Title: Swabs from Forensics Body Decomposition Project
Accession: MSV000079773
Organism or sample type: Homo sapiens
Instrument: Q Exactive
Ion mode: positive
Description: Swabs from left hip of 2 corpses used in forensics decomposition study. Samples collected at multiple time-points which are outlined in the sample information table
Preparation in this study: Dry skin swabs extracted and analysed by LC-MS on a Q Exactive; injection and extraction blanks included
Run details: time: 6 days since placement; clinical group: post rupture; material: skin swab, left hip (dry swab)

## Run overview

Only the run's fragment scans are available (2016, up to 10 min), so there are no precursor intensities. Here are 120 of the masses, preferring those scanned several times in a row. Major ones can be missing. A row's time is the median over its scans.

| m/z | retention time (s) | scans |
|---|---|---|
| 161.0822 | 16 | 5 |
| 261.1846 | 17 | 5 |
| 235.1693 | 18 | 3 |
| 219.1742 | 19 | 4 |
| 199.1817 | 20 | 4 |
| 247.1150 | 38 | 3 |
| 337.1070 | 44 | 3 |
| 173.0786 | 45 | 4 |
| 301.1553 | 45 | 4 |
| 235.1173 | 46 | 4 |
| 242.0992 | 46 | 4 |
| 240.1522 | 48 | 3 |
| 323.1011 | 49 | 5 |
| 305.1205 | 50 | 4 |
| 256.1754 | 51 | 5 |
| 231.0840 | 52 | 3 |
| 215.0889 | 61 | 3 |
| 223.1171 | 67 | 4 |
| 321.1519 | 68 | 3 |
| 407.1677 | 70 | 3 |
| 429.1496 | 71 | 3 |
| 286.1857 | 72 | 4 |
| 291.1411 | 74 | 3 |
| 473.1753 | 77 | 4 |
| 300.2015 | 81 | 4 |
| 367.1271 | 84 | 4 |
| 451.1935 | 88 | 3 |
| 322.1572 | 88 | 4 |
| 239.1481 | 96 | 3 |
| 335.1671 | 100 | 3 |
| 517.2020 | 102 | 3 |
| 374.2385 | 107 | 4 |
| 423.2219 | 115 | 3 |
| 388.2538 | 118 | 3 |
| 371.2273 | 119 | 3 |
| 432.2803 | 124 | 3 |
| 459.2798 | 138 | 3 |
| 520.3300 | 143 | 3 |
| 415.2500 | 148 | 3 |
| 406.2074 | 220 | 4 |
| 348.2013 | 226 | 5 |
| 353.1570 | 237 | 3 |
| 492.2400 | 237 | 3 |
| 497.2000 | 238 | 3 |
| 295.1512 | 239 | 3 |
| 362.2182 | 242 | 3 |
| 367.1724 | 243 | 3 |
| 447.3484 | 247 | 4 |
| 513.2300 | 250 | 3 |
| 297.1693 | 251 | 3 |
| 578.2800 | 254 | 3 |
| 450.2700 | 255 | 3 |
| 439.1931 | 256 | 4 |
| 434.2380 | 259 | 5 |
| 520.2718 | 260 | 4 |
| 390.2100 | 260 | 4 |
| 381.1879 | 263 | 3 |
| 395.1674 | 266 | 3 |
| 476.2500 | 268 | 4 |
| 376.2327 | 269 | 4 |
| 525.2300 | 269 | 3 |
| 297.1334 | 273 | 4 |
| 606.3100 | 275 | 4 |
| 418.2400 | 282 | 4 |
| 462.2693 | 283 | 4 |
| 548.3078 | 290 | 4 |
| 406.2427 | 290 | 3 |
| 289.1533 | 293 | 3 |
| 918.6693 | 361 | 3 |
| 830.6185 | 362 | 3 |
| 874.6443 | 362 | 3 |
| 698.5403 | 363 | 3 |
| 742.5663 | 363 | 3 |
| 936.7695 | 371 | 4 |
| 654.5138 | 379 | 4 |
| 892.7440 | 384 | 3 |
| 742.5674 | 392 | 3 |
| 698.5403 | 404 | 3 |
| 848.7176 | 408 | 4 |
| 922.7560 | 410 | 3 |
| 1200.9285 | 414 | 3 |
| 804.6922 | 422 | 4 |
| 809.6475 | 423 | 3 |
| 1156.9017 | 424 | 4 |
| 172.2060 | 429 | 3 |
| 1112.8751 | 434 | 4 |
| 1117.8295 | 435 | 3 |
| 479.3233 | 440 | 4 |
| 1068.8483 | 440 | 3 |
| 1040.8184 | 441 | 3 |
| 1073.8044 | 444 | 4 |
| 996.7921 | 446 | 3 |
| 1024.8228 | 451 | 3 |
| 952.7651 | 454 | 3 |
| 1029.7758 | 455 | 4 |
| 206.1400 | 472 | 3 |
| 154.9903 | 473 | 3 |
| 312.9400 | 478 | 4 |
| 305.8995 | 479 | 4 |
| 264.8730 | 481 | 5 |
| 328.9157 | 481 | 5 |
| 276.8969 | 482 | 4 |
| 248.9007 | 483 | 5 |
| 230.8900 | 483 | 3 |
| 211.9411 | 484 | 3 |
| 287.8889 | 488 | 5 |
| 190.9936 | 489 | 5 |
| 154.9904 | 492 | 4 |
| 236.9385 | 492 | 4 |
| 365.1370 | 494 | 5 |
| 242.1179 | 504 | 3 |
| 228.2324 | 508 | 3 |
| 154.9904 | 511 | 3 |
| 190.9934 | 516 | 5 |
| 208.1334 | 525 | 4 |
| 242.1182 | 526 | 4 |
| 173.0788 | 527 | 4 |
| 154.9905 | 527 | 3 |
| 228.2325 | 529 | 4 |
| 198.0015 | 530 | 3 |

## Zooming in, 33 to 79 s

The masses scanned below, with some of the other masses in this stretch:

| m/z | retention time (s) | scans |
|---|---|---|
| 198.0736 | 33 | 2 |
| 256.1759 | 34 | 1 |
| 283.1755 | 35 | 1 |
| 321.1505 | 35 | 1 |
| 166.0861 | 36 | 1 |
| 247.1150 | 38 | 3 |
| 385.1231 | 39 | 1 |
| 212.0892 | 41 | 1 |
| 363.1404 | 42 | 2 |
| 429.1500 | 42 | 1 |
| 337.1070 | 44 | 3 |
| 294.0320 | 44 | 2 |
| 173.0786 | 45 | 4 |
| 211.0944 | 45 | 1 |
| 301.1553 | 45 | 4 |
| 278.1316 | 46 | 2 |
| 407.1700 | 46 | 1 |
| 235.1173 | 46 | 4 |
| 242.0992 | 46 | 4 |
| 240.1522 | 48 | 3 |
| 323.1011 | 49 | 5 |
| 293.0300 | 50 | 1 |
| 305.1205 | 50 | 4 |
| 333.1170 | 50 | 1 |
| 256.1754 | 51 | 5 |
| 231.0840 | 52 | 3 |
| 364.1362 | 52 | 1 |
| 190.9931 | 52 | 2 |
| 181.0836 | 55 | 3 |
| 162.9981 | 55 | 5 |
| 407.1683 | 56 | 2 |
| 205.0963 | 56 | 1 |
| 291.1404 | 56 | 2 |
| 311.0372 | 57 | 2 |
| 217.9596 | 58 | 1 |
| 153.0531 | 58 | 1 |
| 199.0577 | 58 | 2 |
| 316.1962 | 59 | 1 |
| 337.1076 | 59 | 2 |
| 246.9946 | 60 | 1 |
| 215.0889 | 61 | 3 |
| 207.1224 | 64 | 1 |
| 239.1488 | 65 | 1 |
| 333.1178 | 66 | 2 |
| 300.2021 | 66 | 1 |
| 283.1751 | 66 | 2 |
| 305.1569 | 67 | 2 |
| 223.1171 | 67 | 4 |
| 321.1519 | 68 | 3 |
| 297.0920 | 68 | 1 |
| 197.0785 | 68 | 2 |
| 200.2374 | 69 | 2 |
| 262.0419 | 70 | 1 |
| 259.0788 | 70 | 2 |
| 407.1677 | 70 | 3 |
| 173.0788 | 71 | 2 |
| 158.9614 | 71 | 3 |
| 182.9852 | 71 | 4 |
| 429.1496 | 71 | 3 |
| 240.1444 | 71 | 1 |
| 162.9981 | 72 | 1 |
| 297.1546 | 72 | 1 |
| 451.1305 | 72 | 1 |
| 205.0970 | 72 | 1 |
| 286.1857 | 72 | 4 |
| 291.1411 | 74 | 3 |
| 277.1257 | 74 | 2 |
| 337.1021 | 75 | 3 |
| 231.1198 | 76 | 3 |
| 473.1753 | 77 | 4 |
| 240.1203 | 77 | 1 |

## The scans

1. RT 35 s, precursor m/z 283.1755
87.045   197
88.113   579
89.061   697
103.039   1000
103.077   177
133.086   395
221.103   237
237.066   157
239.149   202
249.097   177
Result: Tentatively Hexaethylene glycol, OCCOCCOCCOCCOCCOCCO (C12H26O7, [M+H]+). Likely class: Organooxygen compounds.
Fragment ions: 239.149: C10H23O6+ loss of C2H4O; 221.103: C9H17O6+; 103.077: C5H11O2+; 103.039: C4H7O3+; 89.061: C4H9O2+; 87.045: C4H7O2+
Possible structures for C12H26O7 [M+H]+ (probability): Hexaethylene glycol, OCCOCCOCCOCCOCCOCCO 0.69; something else 0.31

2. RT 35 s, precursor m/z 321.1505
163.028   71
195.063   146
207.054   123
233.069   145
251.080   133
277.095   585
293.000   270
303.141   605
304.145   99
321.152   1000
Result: Mass differences fit H2O to 303.141. No formula scored well. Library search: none.

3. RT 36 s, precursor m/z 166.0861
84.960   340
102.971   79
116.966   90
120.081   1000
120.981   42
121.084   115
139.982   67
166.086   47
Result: Likely Phenylalanine, NC(Cc1ccccc1)C(=O)O (C9H11NO2, [M+H]+). A better scan would help confirm this.
Fragment ions: 166.086: C9H12NO2+ precursor; 120.081: C8H10N+ phenylalanine immonium
Possible structures for C9H11NO2 [M+H]+ (probability): Phenylalanine, NC(Cc1ccccc1)C(=O)O 0.83; something else 0.17

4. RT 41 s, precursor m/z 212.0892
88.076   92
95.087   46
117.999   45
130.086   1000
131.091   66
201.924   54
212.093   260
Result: Ion C8H15NNaO4+, likely [M+Na]+ of C8H15NO4; structure open. Likely class: Carboxylic acids and derivatives.
Fragment ions: 130.086: C6H12NO2+ loss of C2H3NaO2; 95.087: C7H11+; 88.076: C4H10NO+
Possible structures for C8H15NO4 [M+Na]+ (probability): CC(=O)OCCN(CCO)C(C)=O (in silico) 0.20; 2-(2-acetyloxyethylamino)ethyl acetate, CC(=O)OCCNCCOC(C)=O 0.04; something else 0.76

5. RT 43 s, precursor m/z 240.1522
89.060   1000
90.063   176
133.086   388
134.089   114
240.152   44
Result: Likely pentaethylene glycol, OCCOCCOCCOCCOCCO (C10H22O6, [M+H]+). Likely class: Organooxygen compounds. What was isolated is the M+1 isotope of that ion.

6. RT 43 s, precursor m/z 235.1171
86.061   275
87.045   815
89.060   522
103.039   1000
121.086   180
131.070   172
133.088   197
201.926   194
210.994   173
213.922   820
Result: Ion C10H19O6+, likely [M+H]+ of C10H18O6; structure open.
Fragment ions: 131.070: C6H11O3+; 121.086: C5H13O3+; 103.039: C4H7O3+; 89.060: C4H9O2+; 87.045: C4H7O2+

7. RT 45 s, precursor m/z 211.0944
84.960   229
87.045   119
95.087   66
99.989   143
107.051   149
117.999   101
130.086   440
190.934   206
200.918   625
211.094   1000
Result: Ion formula probably C9H16NaO4+. The call may need more than this one scan. Some main peaks are unassigned, so the spectrum may be mixed.

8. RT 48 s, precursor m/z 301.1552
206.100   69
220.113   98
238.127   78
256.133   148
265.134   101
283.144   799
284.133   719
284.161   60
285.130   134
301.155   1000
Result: Ion C17H21N2O3+, likely [M+H]+ of C17H20N2O3; structure open.
Fragment ions: 301.155: C17H21N2O3+ precursor; 283.144: C17H19N2O2+ loss of H2O; 265.134: C17H17N2O+ loss of 2 H2O; 256.133: C16H18NO2+ loss of CH3NO; 220.113: C16H14N+

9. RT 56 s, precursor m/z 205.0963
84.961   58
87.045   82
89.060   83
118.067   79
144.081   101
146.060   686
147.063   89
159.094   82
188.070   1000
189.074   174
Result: Likely Tryptophan, NC(Cc1c[nH]c2ccccc12)C(=O)O (C11H12N2O2, [M+H]+). Likely class: Indoles and derivatives.
Fragment ions: 188.070: C11H10NO2+ loss of NH3; 146.060: C9H8NO+ loss of C2H5NO; 144.081: C10H10N+ loss of CH3NO2; 118.067: C8H8N+ loss of C3H5NO2; 87.045: C4H7O2+
Possible structures for C11H12N2O2 [M+H]+ (probability): Tryptophan, NC(Cc1c[nH]c2ccccc12)C(=O)O 0.82; something else 0.18

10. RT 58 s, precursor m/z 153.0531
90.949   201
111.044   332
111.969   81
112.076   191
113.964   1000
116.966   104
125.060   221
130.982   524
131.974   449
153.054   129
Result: The ion is C8H9O3+. Some main peaks are unassigned, so the spectrum may be mixed.

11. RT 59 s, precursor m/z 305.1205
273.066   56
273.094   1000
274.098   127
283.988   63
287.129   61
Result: Ion C11H22NaO8+, likely [M+Na]+ of C11H22O8; structure open.
Fragment ions: 273.094: C10H18NaO7+ loss of CH4O

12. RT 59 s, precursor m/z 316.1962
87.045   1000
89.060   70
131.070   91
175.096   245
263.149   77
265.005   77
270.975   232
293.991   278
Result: By mass alone: 89.060 C4H9O2+, 87.045 C4H7O2+. No formula scored well. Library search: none.

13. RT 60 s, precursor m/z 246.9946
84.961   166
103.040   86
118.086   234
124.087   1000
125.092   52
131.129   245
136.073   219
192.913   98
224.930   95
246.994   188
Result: No formula scored well. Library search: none.

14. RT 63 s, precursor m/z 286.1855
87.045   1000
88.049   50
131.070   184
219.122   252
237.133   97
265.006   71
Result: Ion C11H28NO7+, likely [M+NH4]+ of C11H24O7; structure open.
Fragment ions: 237.133: C10H21O6+; 219.122: C10H19O5+; 131.070: C6H11O3+; 87.045: C4H7O2+
Possible structures for C11H24O7 [M+NH4]+ (probability): COC(O)COCCOCCOCCOCCO 0.15; something else 0.85

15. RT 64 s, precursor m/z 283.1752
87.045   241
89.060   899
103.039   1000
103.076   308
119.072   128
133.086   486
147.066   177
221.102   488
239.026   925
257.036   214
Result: Tentatively Hexaethylene glycol, OCCOCCOCCOCCOCCOCCO (C12H26O7, [M+H]+). Likely class: Organooxygen compounds.
Fragment ions: 221.102: C9H17O6+; 147.066: C6H11O4+; 119.072: C5H11O3+; 103.076: C5H11O2+; 103.039: C4H7O3+; 89.060: C4H9O2+; 87.045: C4H7O2+
Possible structures for C12H26O7 [M+H]+ (probability): Hexaethylene glycol, OCCOCCOCCOCCOCCOCCO 0.70; something else 0.30

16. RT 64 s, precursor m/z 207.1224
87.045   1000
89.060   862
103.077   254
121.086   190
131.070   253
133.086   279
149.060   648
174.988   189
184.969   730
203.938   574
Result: Ion C9H19O5+, likely [M+H]+ of C9H18O5; structure open.
Fragment ions: 131.070: C6H11O3+ loss of C3H8O2; 121.086: C5H13O3+ loss of C4H6O2; 103.077: C5H11O2+; 89.060: C4H9O2+; 87.045: C4H7O2+

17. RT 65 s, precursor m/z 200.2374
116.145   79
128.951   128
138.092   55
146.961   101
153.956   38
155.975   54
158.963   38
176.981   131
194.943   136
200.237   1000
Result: Likely inorganic or metal-containing ion.

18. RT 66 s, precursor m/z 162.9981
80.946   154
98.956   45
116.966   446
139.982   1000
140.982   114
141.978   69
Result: Likely inorganic or metal-containing ion.

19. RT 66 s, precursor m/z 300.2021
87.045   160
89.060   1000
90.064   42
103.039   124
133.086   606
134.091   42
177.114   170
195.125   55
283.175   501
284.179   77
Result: Appears at about the same time as scan 15, and together they fit one molecule, C12H26O7, as [M+H]+ there and [M+NH4]+ here. Best structure, with high confidence: Hexaethylene glycol, OCCOCCOCCOCCOCCOCCO (C12H26O7, [M+NH4]+). Likely class: Organooxygen compounds.
Fragment ions: 283.175: C12H27O7+ loss of NH3; 103.039: C4H7O3+; 89.060: C4H9O2+; 87.045: C4H7O2+
Possible structures for C12H26O7 [M+NH4]+ (probability): Hexaethylene glycol, OCCOCCOCCOCCOCCOCCO 0.92; something else 0.08

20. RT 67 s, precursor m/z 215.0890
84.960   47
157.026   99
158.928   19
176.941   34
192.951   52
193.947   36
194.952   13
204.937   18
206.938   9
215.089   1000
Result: Ion formula probably C8H16NaO5+. Another ion of the same compound would help confirm this.

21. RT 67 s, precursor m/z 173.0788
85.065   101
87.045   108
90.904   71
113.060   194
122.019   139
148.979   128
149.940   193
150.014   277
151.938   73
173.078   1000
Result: Ion formula probably C6H14NaO4+. The call may need more than this one scan.

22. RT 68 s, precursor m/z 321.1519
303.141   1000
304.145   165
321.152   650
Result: Mass differences fit H2O to 303.141. Candidate ion formulas, none certain: C18H25O3S+ 0.68. If right, neutral C18H24O3S, [M+H]+. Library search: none.

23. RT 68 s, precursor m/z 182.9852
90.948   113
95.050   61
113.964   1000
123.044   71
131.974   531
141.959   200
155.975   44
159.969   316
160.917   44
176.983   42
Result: Likely inorganic or metal-containing ion.

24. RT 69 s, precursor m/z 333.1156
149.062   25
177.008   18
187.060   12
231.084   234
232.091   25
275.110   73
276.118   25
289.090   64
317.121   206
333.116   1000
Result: Ion C12H22NaO9+, likely [M+Na]+ of C12H22O9; structure open.
Fragment ions: 333.116: C12H22NaO9+ precursor; 289.090: C10H18NaO8+ loss of C2H4O; 275.110: C10H20NaO7+ loss of C2H2O2; 231.084: C8H16NaO6+; 187.060: C8H11O5+

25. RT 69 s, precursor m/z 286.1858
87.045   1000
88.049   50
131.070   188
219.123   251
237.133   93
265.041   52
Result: Ion C11H28NO7+, likely [M+NH4]+ of C11H24O7; structure open.
Fragment ions: 237.133: C10H21O6+; 219.123: C10H19O5+; 131.070: C6H11O3+; 87.045: C4H7O2+
Possible structures for C11H24O7 [M+NH4]+ (probability): COC(O)COCCOCCOCCOCCO 0.15; something else 0.85

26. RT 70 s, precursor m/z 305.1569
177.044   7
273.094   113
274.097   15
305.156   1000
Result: Comes out with scan 19, and together they fit one molecule, C12H26O7, as [M+NH4]+ there and [M+Na]+ here. That would make the ion C12H26NaO7+.

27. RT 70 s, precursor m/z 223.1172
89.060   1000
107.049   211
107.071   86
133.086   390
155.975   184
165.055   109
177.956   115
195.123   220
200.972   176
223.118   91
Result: Ion C9H19O6+, likely [M+H]+ of C9H18O6; structure open.
Fragment ions: 223.118: C9H19O6+ precursor; 195.123: C8H19O5+ loss of CO; 107.071: C4H11O3+; 107.049: C7H7O+; 89.060: C4H9O2+
Possible structures for C9H18O6 [M+H]+ (probability): 2-[2-[2-(2-hydroxyethoxy)ethoxy]ethoxy]ethyl formate, O=COCCOCCOCCOCCO 0.44; something else 0.56

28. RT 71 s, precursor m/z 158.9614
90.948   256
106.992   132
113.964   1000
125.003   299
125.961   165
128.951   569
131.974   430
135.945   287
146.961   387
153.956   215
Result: Likely salt cluster ion.

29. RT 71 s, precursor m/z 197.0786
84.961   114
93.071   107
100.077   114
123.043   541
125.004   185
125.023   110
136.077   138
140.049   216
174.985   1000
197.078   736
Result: Ion formula probably C8H14NaO4+. Some main peaks are unassigned, so the spectrum may be mixed.

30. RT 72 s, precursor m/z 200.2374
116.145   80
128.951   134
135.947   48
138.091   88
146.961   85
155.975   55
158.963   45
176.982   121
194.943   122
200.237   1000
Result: Likely inorganic or metal-containing ion.

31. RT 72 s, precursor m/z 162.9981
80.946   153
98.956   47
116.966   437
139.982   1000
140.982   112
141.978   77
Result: Likely inorganic or metal-containing ion.

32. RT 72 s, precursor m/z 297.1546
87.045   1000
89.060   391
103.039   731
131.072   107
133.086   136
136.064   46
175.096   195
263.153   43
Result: Probably not a sample metabolite as such: magnesium adduct ion, MgC17H23NO2+.

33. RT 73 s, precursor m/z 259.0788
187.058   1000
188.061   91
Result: Candidate ion formulas, none certain: C15H15O2S+ 0.86; C9H16NaO7+ 0.11. If right, neutral C15H14O2S, [M+H]+. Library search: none.

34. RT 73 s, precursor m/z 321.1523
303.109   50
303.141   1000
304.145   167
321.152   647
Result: Mass differences fit H2O to 303.141. Candidate ion formulas, none certain: C18H25O3S+ 0.28. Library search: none.

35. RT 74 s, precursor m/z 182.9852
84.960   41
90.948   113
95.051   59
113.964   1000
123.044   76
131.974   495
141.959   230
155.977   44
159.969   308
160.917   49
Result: Likely inorganic or metal-containing ion.

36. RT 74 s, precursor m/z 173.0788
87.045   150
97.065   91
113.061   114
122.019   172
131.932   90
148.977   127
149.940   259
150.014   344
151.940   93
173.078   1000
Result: Ion formula probably C6H14NaO4+. The call may need more than this one scan.

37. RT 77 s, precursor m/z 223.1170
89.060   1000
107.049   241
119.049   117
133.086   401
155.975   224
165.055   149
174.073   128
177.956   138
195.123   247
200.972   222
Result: Ion C9H19O6+, likely [M+H]+ of C9H18O6; structure open.
Fragment ions: 195.123: C8H19O5+ loss of CO; 119.049: C8H7O+; 107.049: C7H7O+; 89.060: C4H9O2+
Possible structures for C9H18O6 [M+H]+ (probability): 2-[2-[2-(2-hydroxyethoxy)ethoxy]ethoxy]ethyl formate, O=COCCOCCOCCOCCO 0.44; something else 0.56

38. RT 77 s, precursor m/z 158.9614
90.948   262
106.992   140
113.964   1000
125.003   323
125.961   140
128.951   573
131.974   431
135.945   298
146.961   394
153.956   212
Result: Likely salt cluster ion.

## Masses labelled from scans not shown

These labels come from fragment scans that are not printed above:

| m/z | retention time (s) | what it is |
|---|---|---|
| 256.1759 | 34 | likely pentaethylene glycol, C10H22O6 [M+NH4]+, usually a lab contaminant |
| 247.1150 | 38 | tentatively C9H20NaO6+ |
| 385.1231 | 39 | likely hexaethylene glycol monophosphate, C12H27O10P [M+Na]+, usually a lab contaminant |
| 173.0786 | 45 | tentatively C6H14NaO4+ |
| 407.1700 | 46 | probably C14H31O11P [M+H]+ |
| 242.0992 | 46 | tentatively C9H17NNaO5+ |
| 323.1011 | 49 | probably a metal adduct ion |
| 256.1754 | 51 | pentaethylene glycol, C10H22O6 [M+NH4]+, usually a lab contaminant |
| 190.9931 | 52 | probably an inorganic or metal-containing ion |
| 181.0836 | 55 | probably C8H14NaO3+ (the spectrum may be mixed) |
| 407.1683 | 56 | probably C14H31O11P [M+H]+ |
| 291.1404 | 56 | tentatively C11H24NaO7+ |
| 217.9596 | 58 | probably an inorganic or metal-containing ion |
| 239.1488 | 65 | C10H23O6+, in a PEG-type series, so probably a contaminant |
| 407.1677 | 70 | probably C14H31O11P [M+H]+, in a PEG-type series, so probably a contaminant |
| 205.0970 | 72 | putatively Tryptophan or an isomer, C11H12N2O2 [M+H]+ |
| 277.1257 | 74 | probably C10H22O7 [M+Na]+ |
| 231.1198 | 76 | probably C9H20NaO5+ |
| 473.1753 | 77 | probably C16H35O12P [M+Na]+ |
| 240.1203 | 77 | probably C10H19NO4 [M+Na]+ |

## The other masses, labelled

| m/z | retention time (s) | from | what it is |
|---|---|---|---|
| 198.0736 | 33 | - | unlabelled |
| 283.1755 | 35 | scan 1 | tentatively Hexaethylene glycol, C12H26O7 [M+H]+, usually a lab contaminant |
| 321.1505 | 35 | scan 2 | unlabelled |
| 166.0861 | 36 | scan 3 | likely Phenylalanine, C9H11NO2 [M+H]+ |
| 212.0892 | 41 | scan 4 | probably C8H15NO4 [M+Na]+ |
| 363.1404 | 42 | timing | probably [M+H]+ of the molecule that gives 385.1231 (likely hexaethylene glycol monophosphate), usually a lab contaminant |
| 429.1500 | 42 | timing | probably [M+Na]+ of the molecule that gives 407.1700 (C14H31O11P) |
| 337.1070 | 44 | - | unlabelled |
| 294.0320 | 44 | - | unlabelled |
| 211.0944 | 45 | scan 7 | tentatively C9H16NaO4+ (the spectrum may be mixed) |
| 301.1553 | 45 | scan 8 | probably C17H20N2O3 [M+H]+ |
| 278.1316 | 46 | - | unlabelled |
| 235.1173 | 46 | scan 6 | probably C10H18O6 [M+H]+ |
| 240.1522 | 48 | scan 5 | perhaps an isotope peak of C10H23O6+ |
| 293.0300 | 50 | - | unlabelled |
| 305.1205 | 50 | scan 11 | probably C11H22O8 [M+Na]+ |
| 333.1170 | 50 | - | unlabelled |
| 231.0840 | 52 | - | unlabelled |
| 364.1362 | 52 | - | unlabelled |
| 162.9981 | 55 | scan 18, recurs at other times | probably an inorganic or metal-containing ion (perhaps background, or a peak's tail) |
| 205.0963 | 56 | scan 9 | likely Tryptophan, C11H12N2O2 [M+H]+ |
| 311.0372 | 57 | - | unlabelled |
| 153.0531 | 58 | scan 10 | probably C8H9O3+ (the spectrum may be mixed) |
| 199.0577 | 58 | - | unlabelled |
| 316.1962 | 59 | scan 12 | unlabelled |
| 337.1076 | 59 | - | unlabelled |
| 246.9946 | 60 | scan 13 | unlabelled |
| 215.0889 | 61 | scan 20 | tentatively C8H16NaO5+ |
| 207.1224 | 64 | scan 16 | probably C9H18O5 [M+H]+ |
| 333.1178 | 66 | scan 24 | probably C12H22O9 [M+Na]+ |
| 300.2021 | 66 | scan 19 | Hexaethylene glycol, C12H26O7 [M+NH4]+, usually a lab contaminant |
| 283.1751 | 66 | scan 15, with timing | probably [M+H]+ of the molecule that gives 300.2021 (Hexaethylene glycol), usually a lab contaminant |
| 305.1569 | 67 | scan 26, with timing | probably [M+Na]+ of the molecule that gives 300.2021 (Hexaethylene glycol), usually a lab contaminant |
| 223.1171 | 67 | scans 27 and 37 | probably C9H18O6 [M+H]+ |
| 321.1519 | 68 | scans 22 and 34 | unlabelled |
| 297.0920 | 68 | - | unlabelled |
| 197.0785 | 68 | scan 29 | tentatively C8H14NaO4+ (the spectrum may be mixed) |
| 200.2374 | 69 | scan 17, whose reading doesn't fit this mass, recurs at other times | unlabelled (perhaps background, or a peak's tail) |
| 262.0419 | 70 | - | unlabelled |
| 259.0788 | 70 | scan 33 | unlabelled |
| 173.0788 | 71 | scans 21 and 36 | tentatively C6H14NaO4+ |
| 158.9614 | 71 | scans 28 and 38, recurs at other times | probably a salt cluster ion (perhaps background, or a peak's tail) |
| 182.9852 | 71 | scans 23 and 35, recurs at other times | probably an inorganic or metal-containing ion (perhaps background, or a peak's tail) |
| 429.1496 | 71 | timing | probably [M+Na]+ of the molecule that gives 407.1677 (C14H31O11P), in a PEG-type series, so probably a contaminant |
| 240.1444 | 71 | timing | probably [M+NH4]+ of the molecule that gives 223.1171 (C9H18O6) |
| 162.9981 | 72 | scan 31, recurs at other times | probably an inorganic or metal-containing ion (perhaps background, or a peak's tail) |
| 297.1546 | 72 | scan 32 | probably a magnesium adduct ion |
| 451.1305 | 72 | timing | probably [M+2Na-H]+ of the molecule that gives 407.1677 (C14H31O11P), in a PEG-type series, so probably a contaminant |
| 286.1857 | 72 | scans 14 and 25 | probably C11H24O7 [M+NH4]+ |
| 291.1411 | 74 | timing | probably [M+Na]+ of the molecule that gives 286.1857 (C11H24O7) |
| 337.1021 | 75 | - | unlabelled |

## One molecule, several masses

- At 39 s, 2 masses probably come from one molecule, likely hexaethylene glycol monophosphate (C12H27O10P), usually a lab contaminant: 385.1231 [M+Na]+ and 363.1404 [M+H]+.
- At 46 s, 2 masses probably come from one molecule, C14H31O11P: 407.1700 [M+H]+ and 429.1500 [M+Na]+.
- At 66 s, 3 masses probably come from one molecule, Hexaethylene glycol (C12H26O7), usually a lab contaminant: 300.2021 [M+NH4]+, 283.1751 [M+H]+ and 305.1569 [M+Na]+.
- At 67 s, 2 masses probably come from one molecule, C9H18O6: 223.1171 [M+H]+ and 240.1444 [M+NH4]+.
- At 70 s, 3 masses probably come from one molecule, C14H31O11P, in a PEG-type series, so probably a contaminant: 407.1677 [M+H]+, 429.1496 [M+Na]+ and 451.1305 [M+2Na-H]+.
- At 72 s, 2 masses probably come from one molecule, C11H24O7: 286.1857 [M+NH4]+ and 291.1411 [M+Na]+.